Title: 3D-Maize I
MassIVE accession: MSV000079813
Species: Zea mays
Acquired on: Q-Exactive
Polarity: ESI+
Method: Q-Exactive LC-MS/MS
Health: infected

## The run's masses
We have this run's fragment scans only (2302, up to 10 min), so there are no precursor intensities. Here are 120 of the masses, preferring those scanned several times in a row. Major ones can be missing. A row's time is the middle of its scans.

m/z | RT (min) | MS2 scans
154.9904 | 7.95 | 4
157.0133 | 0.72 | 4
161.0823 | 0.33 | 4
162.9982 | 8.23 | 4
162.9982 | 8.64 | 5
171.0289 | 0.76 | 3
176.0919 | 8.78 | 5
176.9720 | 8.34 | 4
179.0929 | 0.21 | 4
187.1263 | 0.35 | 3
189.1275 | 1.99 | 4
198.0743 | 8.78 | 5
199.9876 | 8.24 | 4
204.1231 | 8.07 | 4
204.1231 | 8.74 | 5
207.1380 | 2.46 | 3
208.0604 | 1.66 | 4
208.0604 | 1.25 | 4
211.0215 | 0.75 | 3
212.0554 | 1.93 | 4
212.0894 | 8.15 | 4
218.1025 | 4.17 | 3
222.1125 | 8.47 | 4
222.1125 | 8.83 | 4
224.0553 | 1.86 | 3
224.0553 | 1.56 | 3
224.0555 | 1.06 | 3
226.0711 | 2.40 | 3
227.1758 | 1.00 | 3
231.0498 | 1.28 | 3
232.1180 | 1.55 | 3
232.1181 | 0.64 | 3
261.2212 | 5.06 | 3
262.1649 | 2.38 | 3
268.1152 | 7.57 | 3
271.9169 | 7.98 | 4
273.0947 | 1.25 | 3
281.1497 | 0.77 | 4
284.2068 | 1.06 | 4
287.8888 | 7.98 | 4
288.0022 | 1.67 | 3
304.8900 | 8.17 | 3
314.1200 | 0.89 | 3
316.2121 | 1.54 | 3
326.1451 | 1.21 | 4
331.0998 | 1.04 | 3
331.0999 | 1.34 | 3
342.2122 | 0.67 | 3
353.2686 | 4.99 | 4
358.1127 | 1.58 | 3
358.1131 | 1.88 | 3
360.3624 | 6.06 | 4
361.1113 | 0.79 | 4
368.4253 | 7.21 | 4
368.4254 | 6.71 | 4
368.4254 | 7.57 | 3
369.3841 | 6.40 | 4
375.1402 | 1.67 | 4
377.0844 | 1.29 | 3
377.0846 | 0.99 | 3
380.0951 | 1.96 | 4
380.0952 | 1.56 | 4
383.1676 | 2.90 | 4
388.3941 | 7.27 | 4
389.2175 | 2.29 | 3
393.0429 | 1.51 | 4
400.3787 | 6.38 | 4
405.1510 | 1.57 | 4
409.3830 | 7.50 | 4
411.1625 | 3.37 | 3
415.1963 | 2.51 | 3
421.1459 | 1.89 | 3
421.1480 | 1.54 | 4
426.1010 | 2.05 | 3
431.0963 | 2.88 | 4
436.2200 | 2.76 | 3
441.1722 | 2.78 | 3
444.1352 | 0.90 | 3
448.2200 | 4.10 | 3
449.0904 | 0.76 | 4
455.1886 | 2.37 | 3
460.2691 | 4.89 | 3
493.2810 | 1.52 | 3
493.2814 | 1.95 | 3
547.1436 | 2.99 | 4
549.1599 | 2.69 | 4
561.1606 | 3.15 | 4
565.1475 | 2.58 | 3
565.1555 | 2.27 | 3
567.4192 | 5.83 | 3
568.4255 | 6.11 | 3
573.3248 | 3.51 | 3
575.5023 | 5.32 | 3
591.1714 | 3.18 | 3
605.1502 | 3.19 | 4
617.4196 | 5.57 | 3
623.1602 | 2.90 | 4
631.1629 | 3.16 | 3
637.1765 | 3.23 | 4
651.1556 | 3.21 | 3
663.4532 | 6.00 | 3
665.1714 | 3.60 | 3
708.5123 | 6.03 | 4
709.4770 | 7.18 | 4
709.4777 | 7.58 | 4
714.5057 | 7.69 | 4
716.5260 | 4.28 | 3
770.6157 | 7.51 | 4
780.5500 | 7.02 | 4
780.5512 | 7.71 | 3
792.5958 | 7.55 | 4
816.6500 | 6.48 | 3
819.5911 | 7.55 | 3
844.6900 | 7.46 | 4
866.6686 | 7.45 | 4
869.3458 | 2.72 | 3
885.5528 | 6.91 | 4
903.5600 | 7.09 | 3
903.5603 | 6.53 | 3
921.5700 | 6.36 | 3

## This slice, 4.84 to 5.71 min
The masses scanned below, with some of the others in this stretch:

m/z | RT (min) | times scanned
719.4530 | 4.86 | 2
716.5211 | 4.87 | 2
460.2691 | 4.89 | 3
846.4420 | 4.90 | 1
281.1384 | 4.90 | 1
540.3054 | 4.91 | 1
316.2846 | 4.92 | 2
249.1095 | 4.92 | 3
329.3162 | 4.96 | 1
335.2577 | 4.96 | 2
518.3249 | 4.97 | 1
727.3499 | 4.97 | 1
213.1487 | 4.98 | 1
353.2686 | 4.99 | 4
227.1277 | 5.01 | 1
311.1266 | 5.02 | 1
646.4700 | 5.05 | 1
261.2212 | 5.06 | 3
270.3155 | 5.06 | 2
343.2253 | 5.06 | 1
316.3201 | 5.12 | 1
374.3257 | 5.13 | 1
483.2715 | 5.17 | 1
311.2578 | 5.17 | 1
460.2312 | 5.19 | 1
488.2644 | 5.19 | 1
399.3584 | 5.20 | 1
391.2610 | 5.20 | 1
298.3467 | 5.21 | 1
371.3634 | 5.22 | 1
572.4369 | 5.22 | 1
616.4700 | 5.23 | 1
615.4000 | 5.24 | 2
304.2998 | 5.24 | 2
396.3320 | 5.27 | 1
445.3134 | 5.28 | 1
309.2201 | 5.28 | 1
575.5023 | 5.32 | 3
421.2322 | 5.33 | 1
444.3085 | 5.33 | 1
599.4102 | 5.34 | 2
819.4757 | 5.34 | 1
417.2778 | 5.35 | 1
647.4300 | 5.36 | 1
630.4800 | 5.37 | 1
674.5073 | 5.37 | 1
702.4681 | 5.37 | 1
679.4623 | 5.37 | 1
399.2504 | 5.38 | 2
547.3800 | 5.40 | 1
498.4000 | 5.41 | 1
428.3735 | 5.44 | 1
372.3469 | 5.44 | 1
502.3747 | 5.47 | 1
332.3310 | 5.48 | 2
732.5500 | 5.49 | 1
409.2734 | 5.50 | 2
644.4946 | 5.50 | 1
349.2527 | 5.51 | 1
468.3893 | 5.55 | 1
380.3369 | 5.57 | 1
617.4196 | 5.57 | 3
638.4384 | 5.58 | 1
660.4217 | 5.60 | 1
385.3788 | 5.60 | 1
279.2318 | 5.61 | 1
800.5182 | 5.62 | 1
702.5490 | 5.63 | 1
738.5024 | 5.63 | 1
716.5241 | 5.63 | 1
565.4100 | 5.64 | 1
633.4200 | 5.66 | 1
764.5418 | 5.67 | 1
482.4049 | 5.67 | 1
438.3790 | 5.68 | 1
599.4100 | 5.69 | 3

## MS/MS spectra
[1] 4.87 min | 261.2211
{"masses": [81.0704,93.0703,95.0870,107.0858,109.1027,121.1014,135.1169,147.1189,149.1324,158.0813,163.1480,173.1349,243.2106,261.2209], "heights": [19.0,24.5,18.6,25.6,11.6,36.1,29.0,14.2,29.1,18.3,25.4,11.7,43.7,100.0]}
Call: Composition C18H29O+; not identified further.
Assigned peaks:
  m/z 81.0704 C6H9+
  m/z 93.0703 C7H9+
  m/z 107.0858 C8H11+
  m/z 121.1014 C9H13+
  m/z 135.1169 C10H15+
  m/z 149.1324 C11H17+
  m/z 163.1480 C12H19+
  m/z 243.2106 C18H27+
  m/z 261.2209 C18H29O+ (precursor)

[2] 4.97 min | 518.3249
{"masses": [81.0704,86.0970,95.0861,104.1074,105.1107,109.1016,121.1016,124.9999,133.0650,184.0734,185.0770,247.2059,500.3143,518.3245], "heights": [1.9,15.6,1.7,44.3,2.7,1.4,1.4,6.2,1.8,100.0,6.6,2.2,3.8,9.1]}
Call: lysophosphatidylcholine; LPC 18:3; C26H48NO7P; [M+H]+.
Assigned peaks:
  m/z 86.0970 C5H12N+
  m/z 104.1074 C5H14NO+
  m/z 124.9999 C2H6O4P+
  m/z 184.0734 C5H15NO4P+
  m/z 518.3245 C26H49NO7P+ (precursor)

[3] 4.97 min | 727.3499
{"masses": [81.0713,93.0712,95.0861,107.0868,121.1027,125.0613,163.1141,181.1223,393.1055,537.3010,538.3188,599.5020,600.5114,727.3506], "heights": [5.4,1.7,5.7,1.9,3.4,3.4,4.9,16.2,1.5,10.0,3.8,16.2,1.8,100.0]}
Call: Fragments with one fitting formula: 95.0861 C7H11+.

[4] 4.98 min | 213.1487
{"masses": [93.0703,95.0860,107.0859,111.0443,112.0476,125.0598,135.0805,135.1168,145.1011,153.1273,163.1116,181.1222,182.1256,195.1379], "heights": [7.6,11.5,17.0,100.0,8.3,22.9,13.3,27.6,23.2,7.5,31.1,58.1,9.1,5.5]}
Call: Composition C12H21O3+; not identified further.
Assigned peaks:
  m/z 93.0703 C7H9+
  m/z 95.0860 C7H11+
  m/z 107.0859 C8H11+
  m/z 111.0443 C6H7O2+
  m/z 125.0598 C7H9O2+
  m/z 135.0805 C9H11O+
  m/z 135.1168 C10H15+
  m/z 145.1011 C11H13+
  m/z 153.1273 C10H17O+
  m/z 163.1116 C11H15O+
  m/z 181.1222 C11H17O2+
  m/z 195.1379 C12H19O2+

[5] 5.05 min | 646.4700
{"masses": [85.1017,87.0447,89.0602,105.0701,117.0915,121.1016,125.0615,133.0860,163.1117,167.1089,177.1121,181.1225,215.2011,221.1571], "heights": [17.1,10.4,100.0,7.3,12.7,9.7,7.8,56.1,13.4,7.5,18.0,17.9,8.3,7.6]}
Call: Ion C31H68NO12+, likely [M+NH4]+ of C31H64O12; structure open. A better scan would help confirm this.
Candidates for C31H64O12 [M+NH4]+, with the chance of each:
  CCCCCCCCCOCCOCCOCCOCCOCCOCCOCCOCCOCCOCCOCCO 0.28
  other 0.72
Assigned peaks:
  m/z 85.1017 C6H13+
  m/z 87.0447 C4H7O2+
  m/z 89.0602 C4H9O2+
  m/z 105.0701 C8H9+
  m/z 117.0915 C6H13O2+
  m/z 121.1016 C9H13+
  m/z 133.0860 C6H13O3+
  m/z 163.1117 C11H15O+
  m/z 177.1121 C8H17O4+
  m/z 181.1225 C11H17O2+
  m/z 215.2011 C13H27O2+

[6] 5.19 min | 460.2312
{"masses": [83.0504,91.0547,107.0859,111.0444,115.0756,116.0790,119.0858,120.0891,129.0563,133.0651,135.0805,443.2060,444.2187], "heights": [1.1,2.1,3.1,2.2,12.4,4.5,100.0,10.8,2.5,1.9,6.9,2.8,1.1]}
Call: Tentative composition C25H34NO7+.
Assigned peaks:
  m/z 115.0756 C6H11O2+
  m/z 119.0858 C9H11+
  m/z 135.0805 C9H11O+

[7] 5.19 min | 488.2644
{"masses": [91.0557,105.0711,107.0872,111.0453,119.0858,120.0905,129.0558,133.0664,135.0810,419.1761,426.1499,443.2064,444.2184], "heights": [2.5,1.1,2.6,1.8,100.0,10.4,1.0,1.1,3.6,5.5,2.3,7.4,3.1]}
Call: Tentative composition C27H38NO7+.
Assigned peaks:
  m/z 119.0858 C9H11+
  m/z 443.2064 C25H31O7+

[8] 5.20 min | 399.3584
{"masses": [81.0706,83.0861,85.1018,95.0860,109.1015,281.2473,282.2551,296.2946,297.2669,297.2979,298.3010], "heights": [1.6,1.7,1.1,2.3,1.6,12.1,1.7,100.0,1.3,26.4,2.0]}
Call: [M+H]+ of C23H46N2O3; probably pendecamaine, CCCCCCCCCCCCCCCC(=O)NCCC[N+](C)(C)CC(=O)[O-] or a near isomer. Class: Carboxylic acids and derivatives.
Assigned peaks:
  m/z 281.2473 C18H33O2+
  m/z 296.2946 C19H38NO+

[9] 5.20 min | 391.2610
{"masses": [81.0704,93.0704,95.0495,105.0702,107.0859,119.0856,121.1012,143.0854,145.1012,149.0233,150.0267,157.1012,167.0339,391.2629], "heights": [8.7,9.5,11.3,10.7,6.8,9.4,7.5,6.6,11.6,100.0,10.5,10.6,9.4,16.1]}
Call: Tentative formulas, best first: C20H40O5P+ 0.49; C22H35N2O4+ 0.25. Fragments with one fitting formula: 157.1012 C12H13+, 145.1012 C11H13+, 143.0854 C11H11+, 121.1012 C9H13+, 119.0856 C9H11+, 107.0859 C8H11+, 105.0702 C8H9+, 95.0495 C6H7O+, 93.0704 C7H9+, 81.0704 C6H9+.

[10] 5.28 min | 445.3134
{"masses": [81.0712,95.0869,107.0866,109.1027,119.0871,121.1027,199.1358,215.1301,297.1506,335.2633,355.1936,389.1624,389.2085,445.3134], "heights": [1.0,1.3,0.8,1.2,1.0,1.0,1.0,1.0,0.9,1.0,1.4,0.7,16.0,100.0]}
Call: Composition C22H46NaO7+; not identified further. This ion alone may not settle the call.

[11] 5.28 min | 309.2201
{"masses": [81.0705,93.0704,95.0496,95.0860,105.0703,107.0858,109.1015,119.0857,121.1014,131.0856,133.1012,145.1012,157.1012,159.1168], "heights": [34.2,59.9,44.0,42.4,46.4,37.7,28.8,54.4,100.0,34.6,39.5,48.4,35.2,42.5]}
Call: Tentative formulas, best first: C22H29O+ 0.30. Fragments with one fitting formula: 159.1168 C12H15+, 157.1012 C12H13+, 145.1012 C11H13+, 133.1012 C10H13+, 131.0856 C10H11+, 121.1014 C9H13+, 119.0857 C9H11+, 109.1015 C8H13+, 107.0858 C8H11+, 105.0703 C8H9+, 95.0860 C7H11+, 95.0496 C6H7O+, 93.0704 C7H9+, 81.0705 C6H9+.

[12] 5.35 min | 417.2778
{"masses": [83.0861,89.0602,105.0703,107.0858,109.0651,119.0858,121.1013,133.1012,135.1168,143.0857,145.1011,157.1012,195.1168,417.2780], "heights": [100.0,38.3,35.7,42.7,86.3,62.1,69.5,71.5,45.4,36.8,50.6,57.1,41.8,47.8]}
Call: Tentative composition C29H37O2+.
Assigned peaks:
  m/z 83.0861 C6H11+
  m/z 105.0703 C8H9+
  m/z 107.0858 C8H11+
  m/z 109.0651 C7H9O+
  m/z 119.0858 C9H11+
  m/z 121.1013 C9H13+
  m/z 133.1012 C10H13+
  m/z 135.1168 C10H15+
  m/z 143.0857 C11H11+
  m/z 145.1011 C11H13+
  m/z 157.1012 C12H13+
  m/z 195.1168 C15H15+
  m/z 417.2780 C29H37O2+ (precursor)

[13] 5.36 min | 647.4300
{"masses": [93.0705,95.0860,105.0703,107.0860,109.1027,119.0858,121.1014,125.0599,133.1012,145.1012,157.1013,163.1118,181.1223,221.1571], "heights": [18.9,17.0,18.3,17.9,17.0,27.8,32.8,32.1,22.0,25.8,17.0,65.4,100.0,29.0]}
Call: Tentative formulas, best first: C41H59O6+ 0.60. Top candidate: [M+H]+ of C41H58O6. Assuming C41H59O6+: peaks explained: 181.1223 C11H17O2+, 163.1118 C11H15O+, 157.1013 C12H13+, 145.1012 C11H13+, 133.1012 C10H13+, 125.0599 C7H9O2+, 121.1014 C9H13+, 119.0858 C9H11+, 107.0860 C8H11+, 105.0703 C8H9+, 95.0860 C7H11+, 93.0705 C7H9+.

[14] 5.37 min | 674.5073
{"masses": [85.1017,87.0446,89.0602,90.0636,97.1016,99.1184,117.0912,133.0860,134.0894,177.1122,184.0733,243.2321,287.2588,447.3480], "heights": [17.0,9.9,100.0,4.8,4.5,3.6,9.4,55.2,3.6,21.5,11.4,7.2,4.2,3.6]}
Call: Tentatively CCCCCCCCCCCOCCOCCOCCOCCOCCOCCOCCOCCOCCOCCOCCO or a related isomer (C33H68O12, [M+NH4]+).
Assigned peaks:
  m/z 85.1017 C6H13+
  m/z 87.0446 C4H7O2+
  m/z 89.0602 C4H9O2+
  m/z 97.1016 C7H13+
  m/z 117.0912 C6H13O2+
  m/z 133.0860 C6H13O3+
  m/z 177.1122 C8H17O4+
  m/z 243.2321 C15H31O2+
  m/z 287.2588 C17H35O3+

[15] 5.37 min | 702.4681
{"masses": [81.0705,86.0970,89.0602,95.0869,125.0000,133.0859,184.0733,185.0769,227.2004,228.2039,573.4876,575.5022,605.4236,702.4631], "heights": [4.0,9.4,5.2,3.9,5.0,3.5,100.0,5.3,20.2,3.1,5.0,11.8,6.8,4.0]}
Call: Fragments with one fitting formula: 89.0602 C4H9O2+, 86.0970 C5H12N+.

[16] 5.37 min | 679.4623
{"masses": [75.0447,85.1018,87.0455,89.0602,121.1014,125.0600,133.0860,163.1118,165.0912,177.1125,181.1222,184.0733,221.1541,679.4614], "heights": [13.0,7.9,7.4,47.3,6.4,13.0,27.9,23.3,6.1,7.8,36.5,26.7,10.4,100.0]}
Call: Elutes with scan 14, and together they fit one molecule, C33H68O12, as [M+NH4]+ there and [M+Na]+ here. Without that clue: Fragments with one fitting formula: 125.0600 C7H9O2+, 121.1014 C9H13+, 89.0602 C4H9O2+, 85.1018 C6H13+, 75.0447 C3H7O2+. Often a marker: 89.0602 (polyethylene glycol unit); isomers are possible.

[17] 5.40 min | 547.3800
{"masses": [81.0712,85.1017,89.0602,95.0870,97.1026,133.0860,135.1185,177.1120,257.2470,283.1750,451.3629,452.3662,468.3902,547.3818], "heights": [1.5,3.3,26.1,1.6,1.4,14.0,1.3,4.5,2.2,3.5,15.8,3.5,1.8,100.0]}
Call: Ion C27H56NaO9+, likely [M+Na]+ of C27H56O9; structure open. This ion alone may not settle the call.
Assigned peaks:
  m/z 85.1017 C6H13+
  m/z 89.0602 C4H9O2+
  m/z 133.0860 C6H13O3+
  m/z 177.1120 C8H17O4+
  m/z 257.2470 C16H33O2+
  m/z 283.1750 C12H27O7+
  m/z 451.3629 C24H51O7+
  m/z 547.3818 C27H56NaO9+ (precursor)

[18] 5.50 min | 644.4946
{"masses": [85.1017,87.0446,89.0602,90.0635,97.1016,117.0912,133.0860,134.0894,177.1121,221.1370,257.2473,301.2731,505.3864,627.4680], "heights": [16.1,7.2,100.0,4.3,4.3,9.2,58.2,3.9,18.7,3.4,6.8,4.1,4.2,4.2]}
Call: Tentatively CCCCCCCCCCCCOCCOCCOCCOCCOCCOCCOCCOCCOCCOCCO or a related isomer (C32H66O11, [M+NH4]+).
Assigned peaks:
  m/z 85.1017 C6H13+
  m/z 87.0446 C4H7O2+
  m/z 89.0602 C4H9O2+
  m/z 97.1016 C7H13+
  m/z 117.0912 C6H13O2+
  m/z 133.0860 C6H13O3+
  m/z 177.1121 C8H17O4+
  m/z 257.2473 C16H33O2+
  m/z 301.2731 C18H37O3+
  m/z 627.4680 C32H67O11+

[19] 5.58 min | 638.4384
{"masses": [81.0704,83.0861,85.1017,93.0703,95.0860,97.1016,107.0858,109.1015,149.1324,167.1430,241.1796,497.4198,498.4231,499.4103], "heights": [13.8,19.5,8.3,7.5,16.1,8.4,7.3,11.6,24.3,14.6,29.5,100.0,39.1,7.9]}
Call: Composition C32H65NO9P+; not identified further.
Assigned peaks:
  m/z 81.0704 C6H9+
  m/z 83.0861 C6H11+
  m/z 85.1017 C6H13+
  m/z 93.0703 C7H9+
  m/z 95.0860 C7H11+
  m/z 97.1016 C7H13+
  m/z 107.0858 C8H11+
  m/z 109.1015 C8H13+
  m/z 149.1324 C11H17+
  m/z 167.1430 C11H19O+
  m/z 241.1796 C14H25O3+
  m/z 497.4198 C30H57O5+

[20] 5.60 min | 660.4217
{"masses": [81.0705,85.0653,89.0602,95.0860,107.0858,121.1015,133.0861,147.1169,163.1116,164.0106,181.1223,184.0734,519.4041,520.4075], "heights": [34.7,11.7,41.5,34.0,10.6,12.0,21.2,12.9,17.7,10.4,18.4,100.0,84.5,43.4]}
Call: Composition C32H64NNaO9P+; not identified further. Class: Glycerophospholipids. This ion alone may not settle the call.
Assigned peaks:
  m/z 81.0705 C6H9+
  m/z 85.0653 C5H9O+
  m/z 95.0860 C7H11+
  m/z 107.0858 C8H11+
  m/z 121.1015 C9H13+
  m/z 147.1169 C11H15+
  m/z 163.1116 C11H15O+
  m/z 181.1223 C11H17O2+
  m/z 519.4041 C30H56NaO5+

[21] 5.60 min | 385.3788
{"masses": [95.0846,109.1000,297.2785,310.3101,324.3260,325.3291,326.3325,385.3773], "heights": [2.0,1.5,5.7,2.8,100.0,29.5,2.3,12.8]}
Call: Ion C23H49N2O2+, likely [M+H]+ of C23H48N2O2; structure open.
Candidates for C23H48N2O2 [M+H]+, with the chance of each:
  N,N-dimethyl-3-(octadecanoylamino)propan-1-amine oxide, CCCCCCCCCCCCCCCCCC(=O)NCCC[N+](C)(C)[O-] 0.49
  other 0.51
Assigned peaks:
  m/z 297.2785 C19H37O2+
  m/z 324.3260 C21H42NO+
  m/z 385.3773 C23H49N2O2+ (precursor)

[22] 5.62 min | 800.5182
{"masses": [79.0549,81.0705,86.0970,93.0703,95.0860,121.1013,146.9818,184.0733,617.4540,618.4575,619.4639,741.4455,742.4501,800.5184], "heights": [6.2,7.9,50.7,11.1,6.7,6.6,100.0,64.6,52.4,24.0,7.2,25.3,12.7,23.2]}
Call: Ion C44H76NNaO8P+, likely [M+Na]+ of C44H76NO8P; structure open.
Assigned peaks:
  m/z 79.0549 C6H7+
  m/z 81.0705 C6H9+
  m/z 86.0970 C5H12N+
  m/z 93.0703 C7H9+
  m/z 95.0860 C7H11+
  m/z 121.1013 C9H13+
  m/z 146.9818 C2H5NaO4P+
  m/z 741.4455 C41H67NaO8P+
  m/z 800.5184 C44H76NNaO8P+ (precursor)

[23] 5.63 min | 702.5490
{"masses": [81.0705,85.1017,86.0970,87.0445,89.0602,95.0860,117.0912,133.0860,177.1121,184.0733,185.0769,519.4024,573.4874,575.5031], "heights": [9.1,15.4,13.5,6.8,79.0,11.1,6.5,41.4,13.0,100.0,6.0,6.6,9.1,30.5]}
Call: Fragments with one fitting formula: 117.0912 C6H13O2+, 95.0860 C7H11+, 89.0602 C4H9O2+, 87.0445 C4H7O2+, 86.0970 C5H12N+, 85.1017 C6H13+, 81.0705 C6H9+. Often a marker: 89.0602 (polyethylene glycol unit); isomers are possible.

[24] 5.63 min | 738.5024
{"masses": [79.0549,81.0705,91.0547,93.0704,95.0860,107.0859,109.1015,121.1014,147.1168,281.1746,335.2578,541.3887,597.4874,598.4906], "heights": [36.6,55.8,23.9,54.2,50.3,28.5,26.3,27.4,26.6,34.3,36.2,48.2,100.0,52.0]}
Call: Composition C39H74NNaO8P+; not identified further. Class: Glycerophospholipids. This ion alone may not settle the call.
Assigned peaks:
  m/z 79.0549 C6H7+
  m/z 81.0705 C6H9+
  m/z 91.0547 C7H7+
  m/z 93.0704 C7H9+
  m/z 95.0860 C7H11+
  m/z 107.0859 C8H11+
  m/z 109.1015 C8H13+
  m/z 121.1014 C9H13+
  m/z 147.1168 C11H15+
  m/z 281.1746 C16H25O4+

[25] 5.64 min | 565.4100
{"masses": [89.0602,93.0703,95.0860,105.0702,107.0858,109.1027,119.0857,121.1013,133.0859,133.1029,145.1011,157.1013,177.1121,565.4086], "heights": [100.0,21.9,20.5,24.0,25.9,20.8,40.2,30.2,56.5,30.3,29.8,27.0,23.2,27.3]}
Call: Tentative formulas, best first: C33H57O7+ 0.75. Top candidate: [M+H]+ of C33H56O7. Assuming C33H57O7+: peaks explained: 157.1013 C12H13+, 145.1011 C11H13+, 121.1013 C9H13+, 119.0857 C9H11+, 107.0858 C8H11+, 105.0702 C8H9+, 95.0860 C7H11+, 93.0703 C7H9+.

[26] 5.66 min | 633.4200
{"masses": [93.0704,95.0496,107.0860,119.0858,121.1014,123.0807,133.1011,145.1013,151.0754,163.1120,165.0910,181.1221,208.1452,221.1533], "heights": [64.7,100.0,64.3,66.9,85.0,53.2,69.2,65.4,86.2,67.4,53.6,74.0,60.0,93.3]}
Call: Tentative formulas, best first: C33H61O11+ 0.65. Top candidate: [M+H]+ of C33H60O11. Assuming C33H61O11+: assigned ions: 221.1533 C14H21O2+, 181.1221 C11H17O2+, 165.0910 C10H13O2+, 163.1120 C11H15O+, 151.0754 C9H11O2+, 145.1013 C11H13+, 133.1011 C10H13+, 123.0807 C8H11O+, 121.1014 C9H13+, 119.0858 C9H11+, 107.0860 C8H11+, 95.0496 C6H7O+, 93.0704 C7H9+.

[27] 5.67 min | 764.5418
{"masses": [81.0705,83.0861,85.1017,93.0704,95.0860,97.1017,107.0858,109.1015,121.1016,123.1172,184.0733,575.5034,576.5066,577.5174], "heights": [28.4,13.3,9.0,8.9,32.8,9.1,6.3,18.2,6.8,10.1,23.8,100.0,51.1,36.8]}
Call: Fragments with one fitting formula: 123.1172 C9H15+, 121.1016 C9H13+, 109.1015 C8H13+, 107.0858 C8H11+, 97.1017 C7H13+, 95.0860 C7H11+, 93.0704 C7H9+, 85.1017 C6H13+, 83.0861 C6H11+, 81.0705 C6H9+.

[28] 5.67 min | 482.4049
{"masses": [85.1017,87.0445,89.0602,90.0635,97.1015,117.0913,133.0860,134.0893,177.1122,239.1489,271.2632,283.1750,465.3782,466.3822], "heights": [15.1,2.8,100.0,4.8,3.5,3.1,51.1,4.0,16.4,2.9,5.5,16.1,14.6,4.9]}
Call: Ion C25H56NO7+, likely [M+NH4]+ of C25H52O7; structure open.
Assigned peaks:
  m/z 85.1017 C6H13+
  m/z 283.1750 C12H27O7+
  m/z 465.3782 C25H53O7+

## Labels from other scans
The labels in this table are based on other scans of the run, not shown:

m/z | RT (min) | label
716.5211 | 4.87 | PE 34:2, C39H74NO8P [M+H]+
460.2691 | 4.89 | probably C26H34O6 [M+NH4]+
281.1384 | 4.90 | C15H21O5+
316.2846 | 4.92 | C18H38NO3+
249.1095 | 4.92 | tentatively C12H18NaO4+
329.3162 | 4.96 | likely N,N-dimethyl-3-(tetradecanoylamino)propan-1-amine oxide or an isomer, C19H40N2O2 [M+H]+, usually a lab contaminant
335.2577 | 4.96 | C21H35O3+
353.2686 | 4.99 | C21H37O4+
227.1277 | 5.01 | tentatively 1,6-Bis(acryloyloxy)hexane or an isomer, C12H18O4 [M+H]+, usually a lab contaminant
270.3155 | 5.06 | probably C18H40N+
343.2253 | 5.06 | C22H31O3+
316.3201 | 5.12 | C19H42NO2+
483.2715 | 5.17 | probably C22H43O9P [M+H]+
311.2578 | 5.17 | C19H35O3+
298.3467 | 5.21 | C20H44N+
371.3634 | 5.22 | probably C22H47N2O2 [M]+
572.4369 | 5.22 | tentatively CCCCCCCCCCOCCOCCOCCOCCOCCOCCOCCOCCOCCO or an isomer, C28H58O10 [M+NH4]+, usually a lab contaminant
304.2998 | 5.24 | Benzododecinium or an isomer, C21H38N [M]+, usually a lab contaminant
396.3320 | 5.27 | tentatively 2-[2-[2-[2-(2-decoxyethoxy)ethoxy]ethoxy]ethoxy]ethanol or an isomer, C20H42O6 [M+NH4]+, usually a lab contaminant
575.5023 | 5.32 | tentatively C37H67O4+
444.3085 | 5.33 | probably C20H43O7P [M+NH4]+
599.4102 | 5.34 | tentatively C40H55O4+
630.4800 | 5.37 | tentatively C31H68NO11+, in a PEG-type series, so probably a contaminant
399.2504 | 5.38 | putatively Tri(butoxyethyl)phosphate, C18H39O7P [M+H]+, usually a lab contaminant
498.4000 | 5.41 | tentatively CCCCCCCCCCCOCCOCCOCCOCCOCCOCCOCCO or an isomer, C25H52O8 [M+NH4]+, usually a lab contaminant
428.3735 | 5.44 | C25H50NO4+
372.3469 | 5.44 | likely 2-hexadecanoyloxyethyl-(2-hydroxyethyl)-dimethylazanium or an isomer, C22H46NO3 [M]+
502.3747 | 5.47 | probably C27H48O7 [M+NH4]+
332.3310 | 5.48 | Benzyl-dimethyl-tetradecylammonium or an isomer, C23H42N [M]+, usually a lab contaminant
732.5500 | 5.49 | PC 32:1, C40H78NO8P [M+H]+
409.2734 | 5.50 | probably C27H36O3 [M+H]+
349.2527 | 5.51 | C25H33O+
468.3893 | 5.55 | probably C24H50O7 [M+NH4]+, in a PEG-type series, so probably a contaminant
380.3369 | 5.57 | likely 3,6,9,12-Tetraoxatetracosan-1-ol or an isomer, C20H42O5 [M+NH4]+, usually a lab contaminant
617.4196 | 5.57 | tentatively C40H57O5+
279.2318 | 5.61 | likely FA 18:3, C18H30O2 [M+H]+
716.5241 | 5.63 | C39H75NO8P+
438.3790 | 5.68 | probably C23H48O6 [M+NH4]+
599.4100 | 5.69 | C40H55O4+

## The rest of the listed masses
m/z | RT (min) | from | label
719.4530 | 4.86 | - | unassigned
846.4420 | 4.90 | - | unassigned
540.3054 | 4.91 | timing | probably [M+Na]+ of the molecule that gives 518.3249 (LPC 18:3)
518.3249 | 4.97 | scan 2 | LPC 18:3, C26H48NO7P [M+H]+
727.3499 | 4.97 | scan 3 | unassigned
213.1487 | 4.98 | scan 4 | C12H21O3+
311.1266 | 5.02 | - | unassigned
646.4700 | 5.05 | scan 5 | probably C31H64O12 [M+NH4]+
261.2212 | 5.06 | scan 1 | C18H29O+
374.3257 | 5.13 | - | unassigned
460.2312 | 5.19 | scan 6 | tentatively C25H34NO7+
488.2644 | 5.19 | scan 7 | tentatively C27H38NO7+
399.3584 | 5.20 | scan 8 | likely pendecamaine or an isomer, C23H46N2O3 [M+H]+, usually a lab contaminant
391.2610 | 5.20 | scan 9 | unassigned
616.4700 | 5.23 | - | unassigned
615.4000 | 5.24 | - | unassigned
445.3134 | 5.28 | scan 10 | probably C22H46NaO7+
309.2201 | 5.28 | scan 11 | unassigned
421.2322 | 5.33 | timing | probably [M+Na]+ of the molecule that gives 399.2504 (putatively Tri(butoxyethyl)phosphate), usually a lab contaminant
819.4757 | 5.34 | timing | probably [2M+Na]+ of the molecule that gives 399.2504 (putatively Tri(butoxyethyl)phosphate), usually a lab contaminant
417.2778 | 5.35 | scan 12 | tentatively C29H37O2+
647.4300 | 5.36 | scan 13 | unassigned
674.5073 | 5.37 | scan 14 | tentatively CCCCCCCCCCCOCCOCCOCCOCCOCCOCCOCCOCCOCCOCCOCCO or an isomer, C33H68O12 [M+NH4]+, usually a lab contaminant
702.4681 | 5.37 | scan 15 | unassigned
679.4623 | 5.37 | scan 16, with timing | probably [M+Na]+ of the molecule that gives 674.5073 (C33H68O12), usually a lab contaminant
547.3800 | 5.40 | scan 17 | probably C27H56O9 [M+Na]+
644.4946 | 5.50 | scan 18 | tentatively CCCCCCCCCCCCOCCOCCOCCOCCOCCOCCOCCOCCOCCOCCO or an isomer, C32H66O11 [M+NH4]+, usually a lab contaminant
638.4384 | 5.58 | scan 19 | C32H65NO9P+
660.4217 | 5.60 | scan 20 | probably C32H64NNaO9P+
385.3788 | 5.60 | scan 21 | probably C23H48N2O2 [M+H]+
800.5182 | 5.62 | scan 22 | probably C44H76NO8P [M+Na]+
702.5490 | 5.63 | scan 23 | unassigned
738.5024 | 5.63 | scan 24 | probably C39H74NNaO8P+
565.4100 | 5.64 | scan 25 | unassigned
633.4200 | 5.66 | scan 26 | unassigned
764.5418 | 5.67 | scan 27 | unassigned
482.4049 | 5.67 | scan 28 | probably C25H52O7 [M+NH4]+

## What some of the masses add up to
- At 4.97 min, 2 masses probably come from one molecule, LPC 18:3 (C26H48NO7P): 518.3249 [M+H]+ and 540.3054 [M+Na]+.
- At 5.37 min, 2 masses probably come from one molecule, tentatively CCCCCCCCCCCOCCOCCOCCOCCOCCOCCOCCOCCOCCOCCOCCO or an isomer (C33H68O12), usually a lab contaminant: 674.5073 [M+NH4]+ and 679.4623 [M+Na]+.
- At 5.38 min, 3 masses probably come from one molecule, putatively Tri(butoxyethyl)phosphate (C18H39O7P), usually a lab contaminant: 399.2504 [M+H]+, 421.2322 [M+Na]+ and 819.4757 [2M+Na]+.